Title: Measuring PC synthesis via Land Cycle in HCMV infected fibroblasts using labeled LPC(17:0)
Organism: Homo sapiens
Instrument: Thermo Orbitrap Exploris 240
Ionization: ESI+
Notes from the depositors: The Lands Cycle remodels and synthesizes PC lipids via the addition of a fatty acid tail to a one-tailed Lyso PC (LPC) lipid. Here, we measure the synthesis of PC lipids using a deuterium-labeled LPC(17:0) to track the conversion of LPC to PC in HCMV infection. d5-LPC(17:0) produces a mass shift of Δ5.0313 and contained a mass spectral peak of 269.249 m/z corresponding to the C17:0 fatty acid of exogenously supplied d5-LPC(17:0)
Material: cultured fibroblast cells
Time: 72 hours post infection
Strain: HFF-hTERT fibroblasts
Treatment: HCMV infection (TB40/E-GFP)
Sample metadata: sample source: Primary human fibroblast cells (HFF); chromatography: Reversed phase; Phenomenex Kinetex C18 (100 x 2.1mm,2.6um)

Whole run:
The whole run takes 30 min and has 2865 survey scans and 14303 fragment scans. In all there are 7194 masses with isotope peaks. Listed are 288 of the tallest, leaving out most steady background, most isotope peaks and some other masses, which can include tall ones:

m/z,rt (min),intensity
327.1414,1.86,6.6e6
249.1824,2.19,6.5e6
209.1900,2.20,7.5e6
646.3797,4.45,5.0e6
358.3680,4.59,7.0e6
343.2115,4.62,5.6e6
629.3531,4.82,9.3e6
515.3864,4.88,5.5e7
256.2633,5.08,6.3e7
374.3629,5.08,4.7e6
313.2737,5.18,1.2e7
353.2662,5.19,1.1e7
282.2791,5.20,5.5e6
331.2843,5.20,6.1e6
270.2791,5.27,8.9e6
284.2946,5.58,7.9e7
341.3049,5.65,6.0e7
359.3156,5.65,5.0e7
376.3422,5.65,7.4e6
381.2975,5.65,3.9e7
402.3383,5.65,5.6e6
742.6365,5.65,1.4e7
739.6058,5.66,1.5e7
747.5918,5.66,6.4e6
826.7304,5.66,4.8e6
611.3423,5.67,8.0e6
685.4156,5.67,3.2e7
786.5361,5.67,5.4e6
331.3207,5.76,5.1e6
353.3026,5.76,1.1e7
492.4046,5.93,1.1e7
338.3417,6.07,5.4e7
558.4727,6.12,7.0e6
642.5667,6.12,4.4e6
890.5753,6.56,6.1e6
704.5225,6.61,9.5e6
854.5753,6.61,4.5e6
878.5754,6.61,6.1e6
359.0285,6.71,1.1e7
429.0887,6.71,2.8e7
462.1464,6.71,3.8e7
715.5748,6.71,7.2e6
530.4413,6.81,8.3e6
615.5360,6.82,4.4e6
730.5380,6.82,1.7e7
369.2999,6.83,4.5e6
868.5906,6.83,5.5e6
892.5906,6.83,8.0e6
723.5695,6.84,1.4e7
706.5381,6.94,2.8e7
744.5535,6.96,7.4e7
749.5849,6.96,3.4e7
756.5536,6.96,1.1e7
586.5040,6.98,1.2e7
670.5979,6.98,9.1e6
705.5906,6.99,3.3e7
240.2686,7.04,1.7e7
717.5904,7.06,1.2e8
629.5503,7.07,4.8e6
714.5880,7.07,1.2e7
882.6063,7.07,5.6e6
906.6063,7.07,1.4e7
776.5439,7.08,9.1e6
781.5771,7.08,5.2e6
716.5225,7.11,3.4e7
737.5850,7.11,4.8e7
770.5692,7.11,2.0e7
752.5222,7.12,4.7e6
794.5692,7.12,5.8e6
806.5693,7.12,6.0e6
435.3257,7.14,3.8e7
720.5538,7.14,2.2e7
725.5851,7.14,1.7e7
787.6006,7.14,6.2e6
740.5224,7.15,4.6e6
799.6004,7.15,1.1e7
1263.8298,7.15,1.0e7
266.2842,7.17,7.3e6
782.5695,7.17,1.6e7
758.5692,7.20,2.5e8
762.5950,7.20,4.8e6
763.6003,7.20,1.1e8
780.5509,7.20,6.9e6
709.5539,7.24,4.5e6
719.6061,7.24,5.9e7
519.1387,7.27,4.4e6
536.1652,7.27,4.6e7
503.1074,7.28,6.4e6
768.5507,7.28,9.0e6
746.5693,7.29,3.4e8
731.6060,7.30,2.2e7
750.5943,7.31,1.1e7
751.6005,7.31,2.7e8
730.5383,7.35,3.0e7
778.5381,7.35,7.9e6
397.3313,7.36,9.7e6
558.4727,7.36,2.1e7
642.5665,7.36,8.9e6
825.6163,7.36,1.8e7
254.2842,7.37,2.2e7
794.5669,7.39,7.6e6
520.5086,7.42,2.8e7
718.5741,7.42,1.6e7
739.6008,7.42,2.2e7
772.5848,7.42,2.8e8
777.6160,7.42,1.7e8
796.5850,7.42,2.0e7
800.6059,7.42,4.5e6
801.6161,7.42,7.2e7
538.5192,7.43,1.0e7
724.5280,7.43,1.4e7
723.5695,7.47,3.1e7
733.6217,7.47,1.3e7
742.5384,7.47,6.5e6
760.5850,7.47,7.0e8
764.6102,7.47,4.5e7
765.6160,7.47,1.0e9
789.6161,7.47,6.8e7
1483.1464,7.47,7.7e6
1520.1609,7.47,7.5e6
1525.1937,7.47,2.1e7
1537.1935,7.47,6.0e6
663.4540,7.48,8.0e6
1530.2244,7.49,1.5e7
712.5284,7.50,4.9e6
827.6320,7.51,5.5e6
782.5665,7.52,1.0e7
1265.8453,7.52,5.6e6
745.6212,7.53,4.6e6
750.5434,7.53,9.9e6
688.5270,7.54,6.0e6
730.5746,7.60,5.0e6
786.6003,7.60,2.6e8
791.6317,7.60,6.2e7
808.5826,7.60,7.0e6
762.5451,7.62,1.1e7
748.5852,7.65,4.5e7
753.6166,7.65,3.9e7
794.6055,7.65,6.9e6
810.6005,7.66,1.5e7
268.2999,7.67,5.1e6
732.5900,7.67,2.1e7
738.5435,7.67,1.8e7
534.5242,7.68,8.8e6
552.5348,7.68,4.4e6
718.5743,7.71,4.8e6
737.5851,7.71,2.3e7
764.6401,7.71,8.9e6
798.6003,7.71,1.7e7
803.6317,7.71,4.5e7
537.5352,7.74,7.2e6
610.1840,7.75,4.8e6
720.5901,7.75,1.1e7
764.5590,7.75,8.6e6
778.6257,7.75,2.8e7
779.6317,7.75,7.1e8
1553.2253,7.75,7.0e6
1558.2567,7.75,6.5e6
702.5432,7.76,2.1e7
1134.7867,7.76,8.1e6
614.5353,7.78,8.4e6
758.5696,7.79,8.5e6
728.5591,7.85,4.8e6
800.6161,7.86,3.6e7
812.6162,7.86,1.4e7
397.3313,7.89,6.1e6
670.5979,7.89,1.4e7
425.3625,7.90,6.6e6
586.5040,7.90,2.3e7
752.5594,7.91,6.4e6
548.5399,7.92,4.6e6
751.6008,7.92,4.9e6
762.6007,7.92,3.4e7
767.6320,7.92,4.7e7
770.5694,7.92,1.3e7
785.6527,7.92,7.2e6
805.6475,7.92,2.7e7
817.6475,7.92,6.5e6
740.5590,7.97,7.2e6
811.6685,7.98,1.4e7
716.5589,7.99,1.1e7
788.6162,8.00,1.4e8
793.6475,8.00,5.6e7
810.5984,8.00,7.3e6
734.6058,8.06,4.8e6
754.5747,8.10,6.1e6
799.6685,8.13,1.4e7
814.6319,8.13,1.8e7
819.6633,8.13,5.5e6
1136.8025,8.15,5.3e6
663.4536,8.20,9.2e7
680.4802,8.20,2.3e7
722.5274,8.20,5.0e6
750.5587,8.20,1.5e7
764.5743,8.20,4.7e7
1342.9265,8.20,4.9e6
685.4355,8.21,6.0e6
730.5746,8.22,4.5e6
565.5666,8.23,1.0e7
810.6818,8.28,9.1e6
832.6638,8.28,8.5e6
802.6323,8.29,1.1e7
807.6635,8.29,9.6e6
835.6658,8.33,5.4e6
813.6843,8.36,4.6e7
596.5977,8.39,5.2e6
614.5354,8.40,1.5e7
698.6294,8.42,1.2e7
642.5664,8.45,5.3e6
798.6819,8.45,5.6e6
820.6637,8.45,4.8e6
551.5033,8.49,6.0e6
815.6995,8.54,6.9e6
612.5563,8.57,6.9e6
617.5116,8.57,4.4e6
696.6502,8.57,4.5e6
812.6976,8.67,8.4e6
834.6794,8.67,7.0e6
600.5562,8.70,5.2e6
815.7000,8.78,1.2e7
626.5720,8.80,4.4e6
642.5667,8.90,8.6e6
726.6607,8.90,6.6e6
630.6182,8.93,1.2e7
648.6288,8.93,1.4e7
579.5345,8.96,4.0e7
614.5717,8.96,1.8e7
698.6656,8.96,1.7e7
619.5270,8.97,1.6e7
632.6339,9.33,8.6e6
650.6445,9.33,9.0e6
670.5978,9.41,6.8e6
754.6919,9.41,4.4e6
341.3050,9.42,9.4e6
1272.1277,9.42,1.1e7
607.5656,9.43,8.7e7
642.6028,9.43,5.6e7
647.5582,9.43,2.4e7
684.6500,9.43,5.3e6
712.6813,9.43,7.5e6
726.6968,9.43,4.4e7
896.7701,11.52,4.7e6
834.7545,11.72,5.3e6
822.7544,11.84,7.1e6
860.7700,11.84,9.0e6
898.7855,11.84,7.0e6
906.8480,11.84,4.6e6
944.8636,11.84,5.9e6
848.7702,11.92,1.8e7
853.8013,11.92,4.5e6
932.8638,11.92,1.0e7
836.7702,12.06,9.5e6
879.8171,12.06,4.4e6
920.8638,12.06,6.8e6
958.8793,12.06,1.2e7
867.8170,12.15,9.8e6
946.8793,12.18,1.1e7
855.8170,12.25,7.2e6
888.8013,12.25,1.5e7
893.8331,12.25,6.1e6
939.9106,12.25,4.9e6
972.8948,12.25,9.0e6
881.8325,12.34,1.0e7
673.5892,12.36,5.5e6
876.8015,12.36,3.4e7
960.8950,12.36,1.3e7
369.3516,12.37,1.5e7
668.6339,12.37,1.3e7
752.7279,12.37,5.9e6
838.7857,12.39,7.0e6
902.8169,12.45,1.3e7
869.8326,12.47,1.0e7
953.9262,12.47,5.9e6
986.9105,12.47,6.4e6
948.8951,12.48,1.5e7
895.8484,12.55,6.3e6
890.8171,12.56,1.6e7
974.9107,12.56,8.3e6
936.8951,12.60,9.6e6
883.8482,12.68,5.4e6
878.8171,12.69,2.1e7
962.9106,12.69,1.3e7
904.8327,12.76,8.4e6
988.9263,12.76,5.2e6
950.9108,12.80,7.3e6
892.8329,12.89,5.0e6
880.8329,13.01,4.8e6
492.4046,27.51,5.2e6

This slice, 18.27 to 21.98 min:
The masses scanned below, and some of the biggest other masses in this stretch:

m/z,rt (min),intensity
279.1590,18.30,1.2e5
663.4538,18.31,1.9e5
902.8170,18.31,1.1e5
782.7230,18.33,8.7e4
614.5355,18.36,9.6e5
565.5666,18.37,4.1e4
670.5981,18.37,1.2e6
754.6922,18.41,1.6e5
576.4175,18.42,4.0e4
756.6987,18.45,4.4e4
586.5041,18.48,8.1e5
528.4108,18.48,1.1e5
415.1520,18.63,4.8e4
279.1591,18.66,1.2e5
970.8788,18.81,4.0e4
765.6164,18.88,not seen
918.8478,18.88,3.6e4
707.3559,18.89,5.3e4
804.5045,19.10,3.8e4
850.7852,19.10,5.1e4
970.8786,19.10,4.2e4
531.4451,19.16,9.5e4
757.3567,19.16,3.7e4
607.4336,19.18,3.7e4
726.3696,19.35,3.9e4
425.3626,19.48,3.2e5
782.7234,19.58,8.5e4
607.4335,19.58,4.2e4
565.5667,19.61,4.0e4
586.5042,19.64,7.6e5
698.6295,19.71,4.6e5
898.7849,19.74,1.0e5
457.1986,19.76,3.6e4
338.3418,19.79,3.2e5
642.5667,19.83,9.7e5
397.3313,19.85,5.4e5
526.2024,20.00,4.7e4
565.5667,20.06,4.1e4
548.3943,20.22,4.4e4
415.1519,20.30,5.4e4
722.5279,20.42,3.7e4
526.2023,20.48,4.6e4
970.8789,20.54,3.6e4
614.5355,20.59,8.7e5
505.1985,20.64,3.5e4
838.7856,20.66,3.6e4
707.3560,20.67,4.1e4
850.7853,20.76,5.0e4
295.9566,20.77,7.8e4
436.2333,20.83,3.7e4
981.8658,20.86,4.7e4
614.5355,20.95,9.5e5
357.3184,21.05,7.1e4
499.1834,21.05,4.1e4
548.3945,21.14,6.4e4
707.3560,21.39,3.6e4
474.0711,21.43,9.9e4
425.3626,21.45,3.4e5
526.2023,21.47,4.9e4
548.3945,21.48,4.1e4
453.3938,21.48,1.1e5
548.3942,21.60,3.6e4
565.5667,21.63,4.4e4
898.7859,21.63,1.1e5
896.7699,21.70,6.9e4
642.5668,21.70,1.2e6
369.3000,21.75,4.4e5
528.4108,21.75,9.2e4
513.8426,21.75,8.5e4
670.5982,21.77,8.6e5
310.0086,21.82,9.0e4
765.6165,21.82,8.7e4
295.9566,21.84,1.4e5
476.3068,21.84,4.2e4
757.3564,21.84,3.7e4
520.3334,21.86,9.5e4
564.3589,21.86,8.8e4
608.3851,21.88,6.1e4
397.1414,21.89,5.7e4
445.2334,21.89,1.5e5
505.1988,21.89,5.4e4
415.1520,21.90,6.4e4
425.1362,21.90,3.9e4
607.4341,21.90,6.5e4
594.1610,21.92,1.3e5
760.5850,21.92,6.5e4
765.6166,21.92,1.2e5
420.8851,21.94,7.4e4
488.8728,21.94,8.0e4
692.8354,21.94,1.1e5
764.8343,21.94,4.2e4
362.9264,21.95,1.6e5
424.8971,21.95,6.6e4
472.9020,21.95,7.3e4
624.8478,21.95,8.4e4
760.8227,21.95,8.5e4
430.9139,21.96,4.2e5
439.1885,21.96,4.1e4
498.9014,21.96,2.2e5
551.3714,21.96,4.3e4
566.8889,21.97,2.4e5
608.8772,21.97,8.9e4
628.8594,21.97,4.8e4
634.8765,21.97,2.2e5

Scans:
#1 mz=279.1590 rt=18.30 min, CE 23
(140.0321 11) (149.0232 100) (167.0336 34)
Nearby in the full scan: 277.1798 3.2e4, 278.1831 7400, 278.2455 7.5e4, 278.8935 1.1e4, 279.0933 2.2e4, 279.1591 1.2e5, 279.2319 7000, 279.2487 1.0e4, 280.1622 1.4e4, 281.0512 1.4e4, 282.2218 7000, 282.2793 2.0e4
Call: Ion C16H23O4+, likely [M+H]+ of C16H22O4; structure open.
Assigned peaks: 167.0336 C8H7O4+ | 149.0232 C8H5O3+

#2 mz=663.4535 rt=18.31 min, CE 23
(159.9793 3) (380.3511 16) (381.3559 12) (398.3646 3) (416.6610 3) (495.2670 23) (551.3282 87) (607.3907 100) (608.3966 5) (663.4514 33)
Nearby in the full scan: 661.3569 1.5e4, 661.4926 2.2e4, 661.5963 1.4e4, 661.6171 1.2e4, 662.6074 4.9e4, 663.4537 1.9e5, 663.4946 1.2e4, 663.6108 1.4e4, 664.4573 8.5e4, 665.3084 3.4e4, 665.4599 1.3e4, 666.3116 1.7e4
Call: [M+H]+ of C42H63O4P, probably Tris(2,4-di-tert-butylphenyl)phosphate, CC(C)(C)c1ccc(OP(=O)(Oc2ccc(C(C)(C)C)cc2C(C)(C)C)Oc2ccc(C(C)(C)C)cc2C(C)(C)C)c(C(C)(C)C)c1. Class: Organic phosphoric acids and derivatives.
Assigned peaks: 663.4514 precursor | 607.3907 C38H56O4P+ (loss of C4H8) | 551.3282 C34H48O4P+ | 495.2670 C30H40O4P+
Chance of each structure for C42H63O4P [M+H]+: Tris(2,4-di-tert-butylphenyl)phosphate, CC(C)(C)c1ccc(OP(=O)(Oc2ccc(C(C)(C)C)cc2C(C)(C)C)Oc2ccc(C(C)(C)C)cc2C(C)(C)C)c(C(C)(C)C)c1 (0.78) | other (0.22)

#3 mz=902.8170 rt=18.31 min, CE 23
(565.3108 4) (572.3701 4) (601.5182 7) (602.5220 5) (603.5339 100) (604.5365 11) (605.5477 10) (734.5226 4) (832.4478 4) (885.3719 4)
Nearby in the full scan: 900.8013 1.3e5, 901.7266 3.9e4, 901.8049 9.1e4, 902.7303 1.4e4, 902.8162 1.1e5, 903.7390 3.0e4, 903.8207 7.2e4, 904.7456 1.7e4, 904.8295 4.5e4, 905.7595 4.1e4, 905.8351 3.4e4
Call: triacylglycerol; TG 54:3; C57H104O6; [M+NH4]+. Sum composition; the individual chains are not resolved.
Assigned peaks: 603.5339 C39H71O4+ | 601.5182 C39H69O4+

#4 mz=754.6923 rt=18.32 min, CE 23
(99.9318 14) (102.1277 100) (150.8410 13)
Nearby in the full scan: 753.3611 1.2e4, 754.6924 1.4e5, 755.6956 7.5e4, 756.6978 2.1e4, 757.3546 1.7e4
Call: Composition C46H92NO6+; not identified further.

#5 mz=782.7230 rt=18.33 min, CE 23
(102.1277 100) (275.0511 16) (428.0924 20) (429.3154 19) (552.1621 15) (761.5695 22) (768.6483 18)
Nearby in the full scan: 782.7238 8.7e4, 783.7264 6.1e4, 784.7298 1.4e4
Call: Ion formula probably C48H96NO6+.

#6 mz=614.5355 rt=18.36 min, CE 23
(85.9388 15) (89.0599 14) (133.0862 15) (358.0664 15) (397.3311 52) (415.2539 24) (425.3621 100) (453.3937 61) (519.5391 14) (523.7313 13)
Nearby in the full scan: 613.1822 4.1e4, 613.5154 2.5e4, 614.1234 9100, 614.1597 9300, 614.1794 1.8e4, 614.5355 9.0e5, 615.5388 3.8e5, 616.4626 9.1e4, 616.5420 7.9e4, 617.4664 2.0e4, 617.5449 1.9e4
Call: Ion C36H72NO6+, likely [M+NH4]+ of C36H68O6; structure open.
Assigned peaks: 453.3937 C28H53O4+ | 425.3621 C26H49O4+ | 397.3311 C24H45O4+

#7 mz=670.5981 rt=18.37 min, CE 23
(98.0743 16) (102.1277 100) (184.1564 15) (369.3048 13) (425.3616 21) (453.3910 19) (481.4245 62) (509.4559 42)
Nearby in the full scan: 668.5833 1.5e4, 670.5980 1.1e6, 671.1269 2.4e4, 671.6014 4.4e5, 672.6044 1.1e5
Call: Composition C40H80NO6+; not identified further.
Assigned peaks: 509.4559 C32H61O4+ | 481.4245 C30H57O4+ | 425.3616 C26H49O4+

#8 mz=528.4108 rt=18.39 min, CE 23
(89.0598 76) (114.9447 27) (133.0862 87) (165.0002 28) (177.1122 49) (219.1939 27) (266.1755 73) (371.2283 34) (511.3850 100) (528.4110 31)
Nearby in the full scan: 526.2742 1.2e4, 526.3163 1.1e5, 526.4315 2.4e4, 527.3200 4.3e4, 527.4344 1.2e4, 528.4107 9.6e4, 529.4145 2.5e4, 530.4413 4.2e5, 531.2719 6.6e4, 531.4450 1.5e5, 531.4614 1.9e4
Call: Composition C26H58NO9+; not identified further.
Assigned peaks: 528.4110 precursor | 511.3850 C26H55O9+ (loss of NH3) | 371.2283 C16H35O9+ | 266.1755 C15H24NO3+ | 177.1122 C8H17O4+ | 133.0862 C6H13O3+ | 89.0598 C4H9O2+

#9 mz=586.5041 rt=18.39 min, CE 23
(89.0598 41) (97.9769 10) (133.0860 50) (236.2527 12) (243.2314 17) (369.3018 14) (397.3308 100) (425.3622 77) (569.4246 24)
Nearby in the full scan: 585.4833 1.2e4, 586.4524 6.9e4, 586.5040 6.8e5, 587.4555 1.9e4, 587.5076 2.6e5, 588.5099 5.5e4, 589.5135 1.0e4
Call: Ion formula probably C34H68NO6+.
Assigned peaks: 425.3622 C26H49O4+ | 397.3308 C24H45O4+ | 243.2314 C15H31O2+

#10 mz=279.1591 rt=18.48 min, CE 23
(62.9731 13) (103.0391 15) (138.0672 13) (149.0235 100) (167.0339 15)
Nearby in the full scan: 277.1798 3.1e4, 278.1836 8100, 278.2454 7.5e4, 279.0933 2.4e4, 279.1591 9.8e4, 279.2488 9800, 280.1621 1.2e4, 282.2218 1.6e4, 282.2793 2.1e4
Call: Composition C16H23O4+; not identified further. Class: Benzene and substituted derivatives.
Assigned peaks: 167.0339 C8H7O4+ | 149.0235 C8H5O3+ | 138.0672 C8H10O2+• | 103.0391 C4H7O3+

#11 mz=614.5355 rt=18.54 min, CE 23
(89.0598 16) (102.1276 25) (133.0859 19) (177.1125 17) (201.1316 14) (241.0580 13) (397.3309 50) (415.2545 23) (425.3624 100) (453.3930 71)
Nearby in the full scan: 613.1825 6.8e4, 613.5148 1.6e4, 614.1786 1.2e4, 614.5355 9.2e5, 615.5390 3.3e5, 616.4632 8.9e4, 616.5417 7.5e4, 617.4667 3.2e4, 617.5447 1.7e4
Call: Composition C36H72NO6+; not identified further.
Assigned peaks: 453.3930 C28H53O4+ | 425.3624 C26H49O4+ | 397.3309 C24H45O4+

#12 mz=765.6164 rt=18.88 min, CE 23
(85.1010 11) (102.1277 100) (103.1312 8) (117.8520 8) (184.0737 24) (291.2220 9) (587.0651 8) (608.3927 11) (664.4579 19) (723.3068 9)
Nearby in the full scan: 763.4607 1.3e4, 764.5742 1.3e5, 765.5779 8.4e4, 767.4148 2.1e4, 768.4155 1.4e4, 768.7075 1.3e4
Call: No confident formula. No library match.

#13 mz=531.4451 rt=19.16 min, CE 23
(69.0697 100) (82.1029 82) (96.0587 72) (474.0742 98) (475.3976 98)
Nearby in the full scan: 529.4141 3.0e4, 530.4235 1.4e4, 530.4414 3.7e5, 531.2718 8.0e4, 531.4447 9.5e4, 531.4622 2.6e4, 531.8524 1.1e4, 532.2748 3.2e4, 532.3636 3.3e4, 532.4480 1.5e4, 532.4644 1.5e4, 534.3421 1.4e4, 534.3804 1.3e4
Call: Ion formula probably C30H60NO6+. What was isolated is the M+1 isotope of that ion. The spectrum may be mixed.

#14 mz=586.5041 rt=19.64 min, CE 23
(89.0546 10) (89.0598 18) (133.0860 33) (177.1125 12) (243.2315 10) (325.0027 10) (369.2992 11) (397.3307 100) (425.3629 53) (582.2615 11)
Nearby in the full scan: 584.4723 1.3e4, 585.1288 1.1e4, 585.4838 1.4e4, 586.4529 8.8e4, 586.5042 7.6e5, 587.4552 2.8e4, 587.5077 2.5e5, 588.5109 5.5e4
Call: Ion formula probably C34H68NO6+.
Assigned peaks: 425.3629 C26H49O4+ | 397.3307 C24H45O4+ | 369.2992 C22H41O4+ | 243.2315 C15H31O2+

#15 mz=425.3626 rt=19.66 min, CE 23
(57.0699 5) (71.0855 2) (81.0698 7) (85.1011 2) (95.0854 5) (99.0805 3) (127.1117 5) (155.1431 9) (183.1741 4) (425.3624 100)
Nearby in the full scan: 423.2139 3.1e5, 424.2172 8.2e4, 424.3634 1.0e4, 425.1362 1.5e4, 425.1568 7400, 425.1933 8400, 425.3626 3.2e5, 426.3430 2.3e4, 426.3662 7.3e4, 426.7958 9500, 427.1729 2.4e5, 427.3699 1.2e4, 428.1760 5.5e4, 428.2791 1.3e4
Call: Composition C26H49O4+; not identified further. May be an in-source fragment.
Assigned peaks: 425.3624 precursor | 183.1741 C12H23O+ | 155.1431 C10H19O+ | 127.1117 C8H15O+ | 99.0805 C6H11O+ | 95.0854 C7H11+ | 85.1011 C6H13+ | 81.0698 C6H9+ | 71.0855 C5H11+ | 57.0699 C4H9+

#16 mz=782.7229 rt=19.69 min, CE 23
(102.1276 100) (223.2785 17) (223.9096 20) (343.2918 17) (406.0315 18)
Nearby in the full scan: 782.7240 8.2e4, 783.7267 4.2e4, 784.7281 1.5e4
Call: Composition C48H96NO6+; not identified further.

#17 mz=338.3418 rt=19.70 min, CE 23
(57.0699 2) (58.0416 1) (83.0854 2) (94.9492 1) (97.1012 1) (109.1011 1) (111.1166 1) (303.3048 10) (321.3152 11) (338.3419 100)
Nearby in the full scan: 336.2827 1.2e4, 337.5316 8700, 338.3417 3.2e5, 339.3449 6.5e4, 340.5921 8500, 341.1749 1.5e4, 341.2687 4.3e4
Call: Composition C22H44NO+; not identified further.
Assigned peaks: 338.3419 precursor | 321.3152 C22H41O+ (loss of NH3) | 303.3048 C22H39+ (loss of H2O + NH3) | 111.1166 C8H15+ | 109.1011 C8H13+ | 97.1012 C7H13+ | 83.0854 C6H11+ | 57.0699 C4H9+

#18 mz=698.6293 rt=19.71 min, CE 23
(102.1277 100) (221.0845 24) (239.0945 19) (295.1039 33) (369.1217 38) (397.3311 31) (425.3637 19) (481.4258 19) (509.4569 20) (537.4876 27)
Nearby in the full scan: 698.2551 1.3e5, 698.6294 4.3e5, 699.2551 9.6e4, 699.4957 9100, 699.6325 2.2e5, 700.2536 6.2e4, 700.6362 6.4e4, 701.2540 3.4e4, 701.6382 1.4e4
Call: Composition C42H84NO6+; not identified further. Class: Glycerolipids.
Assigned peaks: 537.4876 C34H65O4+ | 509.4569 C32H61O4+ | 481.4258 C30H57O4+ | 397.3311 C24H45O4+

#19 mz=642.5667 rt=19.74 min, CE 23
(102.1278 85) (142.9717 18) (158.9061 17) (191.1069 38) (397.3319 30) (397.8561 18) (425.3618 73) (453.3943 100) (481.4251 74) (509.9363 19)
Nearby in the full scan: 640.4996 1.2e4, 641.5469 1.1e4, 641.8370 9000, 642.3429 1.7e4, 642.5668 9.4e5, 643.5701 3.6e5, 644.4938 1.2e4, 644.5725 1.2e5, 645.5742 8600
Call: Composition C38H76NO6+; not identified further. Class: Glycerolipids.
Assigned peaks: 481.4251 C30H57O4+ | 453.3943 C28H53O4+ | 425.3618 C26H49O4+ | 397.3319 C24H45O4+ | 191.1069 C12H15O2+

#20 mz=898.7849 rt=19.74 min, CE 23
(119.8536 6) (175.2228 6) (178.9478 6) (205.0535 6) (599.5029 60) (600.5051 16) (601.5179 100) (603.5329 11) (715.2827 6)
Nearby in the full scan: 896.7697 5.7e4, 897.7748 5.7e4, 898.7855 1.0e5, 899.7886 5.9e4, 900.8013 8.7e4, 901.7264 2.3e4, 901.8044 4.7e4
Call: triacylglycerol; TG 54:5; C57H100O6; [M+NH4]+. Only the total of carbons and double bonds is known.
Assigned peaks: 603.5329 C39H71O4+ | 601.5179 C39H69O4+ | 599.5029 C39H67O4+

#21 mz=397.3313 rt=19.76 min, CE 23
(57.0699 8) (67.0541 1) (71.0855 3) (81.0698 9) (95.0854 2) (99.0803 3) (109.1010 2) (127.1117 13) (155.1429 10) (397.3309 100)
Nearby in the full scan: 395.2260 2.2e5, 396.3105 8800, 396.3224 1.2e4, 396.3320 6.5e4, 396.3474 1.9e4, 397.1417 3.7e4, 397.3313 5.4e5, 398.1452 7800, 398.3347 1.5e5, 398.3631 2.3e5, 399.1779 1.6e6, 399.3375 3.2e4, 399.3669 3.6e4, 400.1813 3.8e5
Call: Composition C24H45O4+; not identified further. May be an in-source fragment.
Assigned peaks: 397.3309 precursor | 155.1429 C10H19O+ | 127.1117 C8H15O+ | 109.1010 C8H13+ | 99.0803 C6H11O+ | 95.0854 C7H11+ | 81.0698 C6H9+ | 71.0855 C5H11+ | 67.0541 C5H7+ | 57.0699 C4H9+

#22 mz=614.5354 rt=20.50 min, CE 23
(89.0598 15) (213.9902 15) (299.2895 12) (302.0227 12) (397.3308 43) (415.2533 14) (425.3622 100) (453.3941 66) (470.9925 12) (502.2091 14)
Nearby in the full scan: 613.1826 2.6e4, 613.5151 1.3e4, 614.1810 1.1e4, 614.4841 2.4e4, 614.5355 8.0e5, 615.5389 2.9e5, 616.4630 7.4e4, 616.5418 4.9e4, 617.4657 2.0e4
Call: Ion C36H72NO6+, likely [M+NH4]+ of C36H68O6; structure open.
Assigned peaks: 453.3941 C28H53O4+ | 425.3622 C26H49O4+ | 397.3308 C24H45O4+

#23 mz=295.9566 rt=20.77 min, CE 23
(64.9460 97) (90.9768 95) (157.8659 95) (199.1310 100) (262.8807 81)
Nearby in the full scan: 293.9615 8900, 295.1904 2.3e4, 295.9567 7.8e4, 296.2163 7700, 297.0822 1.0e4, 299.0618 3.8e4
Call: Reads as inorganic or metal-containing ion.

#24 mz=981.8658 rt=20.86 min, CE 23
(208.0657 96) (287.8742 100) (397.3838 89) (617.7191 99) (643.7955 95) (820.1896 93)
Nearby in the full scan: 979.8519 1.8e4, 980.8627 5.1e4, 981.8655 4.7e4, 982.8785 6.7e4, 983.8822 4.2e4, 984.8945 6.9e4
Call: Ion formula probably C63H114NO6+. What was isolated is the M+1 isotope of that ion.

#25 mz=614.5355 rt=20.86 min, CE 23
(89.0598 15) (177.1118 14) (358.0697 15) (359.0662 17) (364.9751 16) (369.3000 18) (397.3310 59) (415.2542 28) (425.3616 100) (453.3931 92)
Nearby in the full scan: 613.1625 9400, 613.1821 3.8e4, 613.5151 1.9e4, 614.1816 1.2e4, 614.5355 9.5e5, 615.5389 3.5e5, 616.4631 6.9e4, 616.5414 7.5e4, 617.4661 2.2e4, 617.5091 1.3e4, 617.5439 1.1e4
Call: Ion C36H72NO6+, likely [M+NH4]+ of C36H68O6; structure open.
Assigned peaks: 453.3931 C28H53O4+ | 425.3616 C26H49O4+ | 397.3310 C24H45O4+ | 369.3000 C22H41O4+

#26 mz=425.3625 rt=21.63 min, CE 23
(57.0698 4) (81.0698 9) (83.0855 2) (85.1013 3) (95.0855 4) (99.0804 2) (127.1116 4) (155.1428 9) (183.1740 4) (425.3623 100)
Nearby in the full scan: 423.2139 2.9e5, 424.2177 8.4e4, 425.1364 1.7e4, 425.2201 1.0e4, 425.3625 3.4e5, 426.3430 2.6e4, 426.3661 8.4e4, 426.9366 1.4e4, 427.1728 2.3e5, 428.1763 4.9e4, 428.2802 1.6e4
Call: Composition C26H49O4+; not identified further. May be an in-source fragment.
Assigned peaks: 425.3623 precursor | 183.1740 C12H23O+ | 155.1428 C10H19O+ | 127.1116 C8H15O+ | 99.0804 C6H11O+ | 95.0855 C7H11+ | 85.1013 C6H13+ | 83.0855 C6H11+ | 81.0698 C6H9+ | 57.0698 C4H9+

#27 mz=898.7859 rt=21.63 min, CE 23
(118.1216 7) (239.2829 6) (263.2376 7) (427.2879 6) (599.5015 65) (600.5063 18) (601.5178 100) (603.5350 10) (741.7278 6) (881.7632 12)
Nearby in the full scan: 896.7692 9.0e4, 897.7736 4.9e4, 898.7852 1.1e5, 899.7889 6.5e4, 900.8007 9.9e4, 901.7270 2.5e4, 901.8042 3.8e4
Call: Level 3: TG 54:5 | C57H100O6 | [M+NH4]+. Sum composition; the individual chains are not resolved.
Assigned peaks: 741.7278 C54H93+ | 603.5350 C39H71O4+ | 601.5178 C39H69O4+ | 599.5015 C39H67O4+ | 263.2376 C18H31O+

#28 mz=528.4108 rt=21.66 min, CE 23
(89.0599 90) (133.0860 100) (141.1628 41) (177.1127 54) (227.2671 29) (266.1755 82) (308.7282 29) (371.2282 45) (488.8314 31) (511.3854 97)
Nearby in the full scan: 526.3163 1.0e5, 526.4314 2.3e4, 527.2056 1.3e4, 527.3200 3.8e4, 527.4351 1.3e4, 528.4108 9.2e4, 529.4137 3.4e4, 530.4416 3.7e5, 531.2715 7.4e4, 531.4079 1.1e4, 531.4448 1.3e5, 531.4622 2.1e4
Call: Composition C26H58NO9+; not identified further. Class: Organooxygen compounds.
Assigned peaks: 371.2282 C16H35O9+ | 266.1755 C15H24NO3+ | 177.1127 C8H17O4+ | 141.1628 C10H21+ | 133.0860 C6H13O3+ | 89.0599 C4H9O2+

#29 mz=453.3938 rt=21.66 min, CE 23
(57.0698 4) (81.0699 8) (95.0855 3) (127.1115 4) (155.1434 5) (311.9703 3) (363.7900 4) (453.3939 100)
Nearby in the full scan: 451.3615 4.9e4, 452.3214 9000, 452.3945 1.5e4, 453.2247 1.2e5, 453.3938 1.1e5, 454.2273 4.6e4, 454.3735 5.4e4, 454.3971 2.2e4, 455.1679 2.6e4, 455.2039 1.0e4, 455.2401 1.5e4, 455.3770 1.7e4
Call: Composition C28H53O4+; not identified further.
Assigned peaks: 453.3939 precursor | 155.1434 C10H19O+ | 127.1115 C8H15O+ | 95.0855 C7H11+ | 81.0699 C6H9+ | 57.0698 C4H9+

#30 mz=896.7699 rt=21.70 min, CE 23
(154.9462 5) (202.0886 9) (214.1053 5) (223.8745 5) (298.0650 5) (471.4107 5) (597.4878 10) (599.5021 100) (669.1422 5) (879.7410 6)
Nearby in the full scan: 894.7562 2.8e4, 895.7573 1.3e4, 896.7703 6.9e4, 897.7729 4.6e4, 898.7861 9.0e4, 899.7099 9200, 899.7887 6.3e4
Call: Level 3: TG 54:6 | C57H98O6 | [M+NH4]+. Only the total of carbons and double bonds is known.
Assigned peaks: 879.7410 C57H99O6+ (loss of NH3) | 599.5021 C39H67O4+ | 597.4878 C39H65O4+

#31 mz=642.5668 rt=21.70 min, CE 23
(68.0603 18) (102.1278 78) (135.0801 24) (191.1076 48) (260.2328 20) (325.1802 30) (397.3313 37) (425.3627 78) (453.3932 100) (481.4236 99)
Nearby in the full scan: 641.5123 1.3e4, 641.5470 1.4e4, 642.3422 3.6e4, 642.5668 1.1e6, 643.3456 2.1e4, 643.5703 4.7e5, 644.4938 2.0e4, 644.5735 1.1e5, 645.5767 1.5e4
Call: Composition C38H76NO6+; not identified further.
Assigned peaks: 481.4236 C30H57O4+ | 453.3932 C28H53O4+ | 425.3627 C26H49O4+ | 397.3313 C24H45O4+ | 135.0801 C9H11O+

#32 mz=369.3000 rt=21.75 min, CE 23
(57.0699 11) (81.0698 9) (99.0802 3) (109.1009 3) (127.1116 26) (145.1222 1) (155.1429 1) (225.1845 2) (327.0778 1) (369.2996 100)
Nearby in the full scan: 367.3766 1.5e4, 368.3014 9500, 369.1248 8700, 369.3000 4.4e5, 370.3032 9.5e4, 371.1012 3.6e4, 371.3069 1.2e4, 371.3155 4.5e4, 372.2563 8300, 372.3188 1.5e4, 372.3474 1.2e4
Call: Composition C22H41O4+; not identified further. May be an in-source fragment.
Assigned peaks: 369.2996 precursor | 225.1845 C14H25O2+ | 155.1429 C10H19O+ | 145.1222 C8H17O2+ | 127.1116 C8H15O+ | 109.1009 C8H13+ | 99.0802 C6H11O+ | 81.0698 C6H9+ | 57.0699 C4H9+

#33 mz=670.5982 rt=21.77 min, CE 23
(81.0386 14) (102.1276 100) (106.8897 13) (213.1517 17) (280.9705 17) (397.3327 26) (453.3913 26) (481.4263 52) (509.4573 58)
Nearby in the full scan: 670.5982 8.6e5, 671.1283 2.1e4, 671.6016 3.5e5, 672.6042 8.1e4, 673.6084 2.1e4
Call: Composition C40H80NO6+; not identified further. Class: Glycerolipids.
Assigned peaks: 509.4573 C32H61O4+ | 481.4263 C30H57O4+ | 213.1517 C15H19N+•

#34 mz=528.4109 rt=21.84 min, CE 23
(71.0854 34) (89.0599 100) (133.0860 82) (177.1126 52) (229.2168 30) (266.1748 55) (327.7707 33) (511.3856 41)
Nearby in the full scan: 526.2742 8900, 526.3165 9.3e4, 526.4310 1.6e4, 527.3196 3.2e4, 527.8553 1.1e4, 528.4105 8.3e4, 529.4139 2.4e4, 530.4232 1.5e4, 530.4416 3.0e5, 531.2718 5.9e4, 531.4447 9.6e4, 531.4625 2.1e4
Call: Composition C26H58NO9+; not identified further.
Assigned peaks: 266.1748 C15H24NO3+ | 229.2168 C14H29O2+ | 177.1126 C8H17O4+ | 133.0860 C6H13O3+ | 89.0599 C4H9O2+ | 71.0854 C5H11+

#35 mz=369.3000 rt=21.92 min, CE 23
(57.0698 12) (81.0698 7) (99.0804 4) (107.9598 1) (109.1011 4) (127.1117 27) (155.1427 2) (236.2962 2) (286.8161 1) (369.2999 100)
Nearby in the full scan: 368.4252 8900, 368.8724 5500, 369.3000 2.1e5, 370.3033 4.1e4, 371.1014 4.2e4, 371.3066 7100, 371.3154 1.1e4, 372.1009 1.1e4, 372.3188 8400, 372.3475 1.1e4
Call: Composition C22H41O4+; not identified further. May be an in-source fragment.
Assigned peaks: 369.2999 precursor | 155.1427 C10H19O+ | 127.1117 C8H15O+ | 109.1011 C8H13+ | 99.0804 C6H11O+ | 81.0698 C6H9+ | 57.0698 C4H9+

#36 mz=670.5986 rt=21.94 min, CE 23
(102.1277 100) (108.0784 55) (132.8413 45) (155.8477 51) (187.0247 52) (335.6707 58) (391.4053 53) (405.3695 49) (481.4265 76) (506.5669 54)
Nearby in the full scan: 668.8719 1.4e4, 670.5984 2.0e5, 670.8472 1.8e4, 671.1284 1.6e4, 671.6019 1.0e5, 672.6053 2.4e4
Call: Composition C40H80NO6+; not identified further. This scan alone may not settle the call. Much of the strong signal is not assigned to this ion.

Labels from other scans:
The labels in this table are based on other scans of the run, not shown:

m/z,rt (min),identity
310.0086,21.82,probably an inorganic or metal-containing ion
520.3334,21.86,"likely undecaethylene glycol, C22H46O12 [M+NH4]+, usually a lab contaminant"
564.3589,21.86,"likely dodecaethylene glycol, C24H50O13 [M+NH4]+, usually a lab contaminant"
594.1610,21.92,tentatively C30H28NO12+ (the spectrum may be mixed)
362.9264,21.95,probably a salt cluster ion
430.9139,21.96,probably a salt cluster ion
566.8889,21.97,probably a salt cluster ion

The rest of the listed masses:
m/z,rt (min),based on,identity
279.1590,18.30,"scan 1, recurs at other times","probably C16H22O4 [M+H]+ (perhaps background, or a peak's tail)"
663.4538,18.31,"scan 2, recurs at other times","likely Tris(2,4-di-tert-butylphenyl)phosphate, C42H63O4P [M+H]+, usually a lab contaminant (perhaps background, or a peak's tail)"
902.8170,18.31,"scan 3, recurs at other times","TG 54:3, C57H104O6 [M+NH4]+ (perhaps background, or a peak's tail)"
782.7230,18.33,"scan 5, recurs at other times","tentatively C48H96NO6+ (perhaps background, or a peak's tail)"
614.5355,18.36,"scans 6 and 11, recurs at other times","probably C36H68O6 [M+NH4]+ (perhaps background, or a peak's tail)"
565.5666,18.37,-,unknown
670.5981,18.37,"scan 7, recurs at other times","C40H80NO6+ (perhaps background, or a peak's tail)"
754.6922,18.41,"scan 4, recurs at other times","C46H92NO6+ (perhaps background, or a peak's tail)"
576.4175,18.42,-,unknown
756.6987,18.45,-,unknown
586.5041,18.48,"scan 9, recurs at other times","tentatively C34H68NO6+ (perhaps background, or a peak's tail)"
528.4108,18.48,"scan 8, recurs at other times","C26H58NO9+ (perhaps background, or a peak's tail)"
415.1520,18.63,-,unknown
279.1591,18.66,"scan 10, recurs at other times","C16H23O4+ (perhaps background, or a peak's tail)"
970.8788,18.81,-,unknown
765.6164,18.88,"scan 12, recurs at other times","unknown (perhaps background, or a peak's tail)"
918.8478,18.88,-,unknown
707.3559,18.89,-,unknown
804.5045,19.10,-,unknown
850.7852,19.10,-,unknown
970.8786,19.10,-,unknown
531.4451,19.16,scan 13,perhaps an isotope peak of C30H60NO6+
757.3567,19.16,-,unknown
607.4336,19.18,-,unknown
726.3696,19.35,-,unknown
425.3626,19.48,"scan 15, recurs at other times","C26H49O4+ (perhaps background, or a peak's tail)"
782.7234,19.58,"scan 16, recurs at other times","C48H96NO6+ (perhaps background, or a peak's tail)"
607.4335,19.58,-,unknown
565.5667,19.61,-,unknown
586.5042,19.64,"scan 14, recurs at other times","tentatively C34H68NO6+ (perhaps background, or a peak's tail)"
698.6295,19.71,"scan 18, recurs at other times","C42H84NO6+ (perhaps background, or a peak's tail)"
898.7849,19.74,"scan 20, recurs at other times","TG 54:5, C57H100O6 [M+NH4]+ (perhaps background, or a peak's tail)"
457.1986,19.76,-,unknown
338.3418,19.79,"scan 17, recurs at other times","C22H44NO+ (perhaps background, or a peak's tail)"
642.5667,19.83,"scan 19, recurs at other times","C38H76NO6+ (perhaps background, or a peak's tail)"
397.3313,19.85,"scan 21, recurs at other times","C24H45O4+ (perhaps background, or a peak's tail)"
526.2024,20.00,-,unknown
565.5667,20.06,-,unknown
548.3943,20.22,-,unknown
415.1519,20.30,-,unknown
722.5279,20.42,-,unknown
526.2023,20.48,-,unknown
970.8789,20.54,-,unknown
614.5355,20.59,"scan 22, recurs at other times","probably C36H68O6 [M+NH4]+ (perhaps background, or a peak's tail)"
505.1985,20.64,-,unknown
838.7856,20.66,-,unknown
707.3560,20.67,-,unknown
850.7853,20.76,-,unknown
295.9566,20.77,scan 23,probably an inorganic or metal-containing ion
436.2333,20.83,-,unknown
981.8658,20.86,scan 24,perhaps an isotope peak of C63H114NO6+
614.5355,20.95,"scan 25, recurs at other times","probably C36H68O6 [M+NH4]+ (perhaps background, or a peak's tail)"
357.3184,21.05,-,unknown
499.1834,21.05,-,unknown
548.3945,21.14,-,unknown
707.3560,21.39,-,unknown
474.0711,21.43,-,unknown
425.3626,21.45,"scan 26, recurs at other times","C26H49O4+ (perhaps background, or a peak's tail)"
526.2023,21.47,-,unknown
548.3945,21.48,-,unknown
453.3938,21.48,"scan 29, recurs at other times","C28H53O4+ (perhaps background, or a peak's tail)"
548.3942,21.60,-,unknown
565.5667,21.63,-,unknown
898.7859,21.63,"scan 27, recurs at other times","TG 54:5, C57H100O6 [M+NH4]+ (perhaps background, or a peak's tail)"
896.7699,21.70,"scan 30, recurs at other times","TG 54:6, C57H98O6 [M+NH4]+ (perhaps background, or a peak's tail)"
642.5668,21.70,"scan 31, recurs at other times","C38H76NO6+ (perhaps background, or a peak's tail)"
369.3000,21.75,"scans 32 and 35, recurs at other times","C22H41O4+ (perhaps background, or a peak's tail)"
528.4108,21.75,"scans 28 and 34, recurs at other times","C26H58NO9+ (perhaps background, or a peak's tail)"
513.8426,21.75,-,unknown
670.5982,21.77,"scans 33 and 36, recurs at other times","C40H80NO6+ (perhaps background, or a peak's tail)"
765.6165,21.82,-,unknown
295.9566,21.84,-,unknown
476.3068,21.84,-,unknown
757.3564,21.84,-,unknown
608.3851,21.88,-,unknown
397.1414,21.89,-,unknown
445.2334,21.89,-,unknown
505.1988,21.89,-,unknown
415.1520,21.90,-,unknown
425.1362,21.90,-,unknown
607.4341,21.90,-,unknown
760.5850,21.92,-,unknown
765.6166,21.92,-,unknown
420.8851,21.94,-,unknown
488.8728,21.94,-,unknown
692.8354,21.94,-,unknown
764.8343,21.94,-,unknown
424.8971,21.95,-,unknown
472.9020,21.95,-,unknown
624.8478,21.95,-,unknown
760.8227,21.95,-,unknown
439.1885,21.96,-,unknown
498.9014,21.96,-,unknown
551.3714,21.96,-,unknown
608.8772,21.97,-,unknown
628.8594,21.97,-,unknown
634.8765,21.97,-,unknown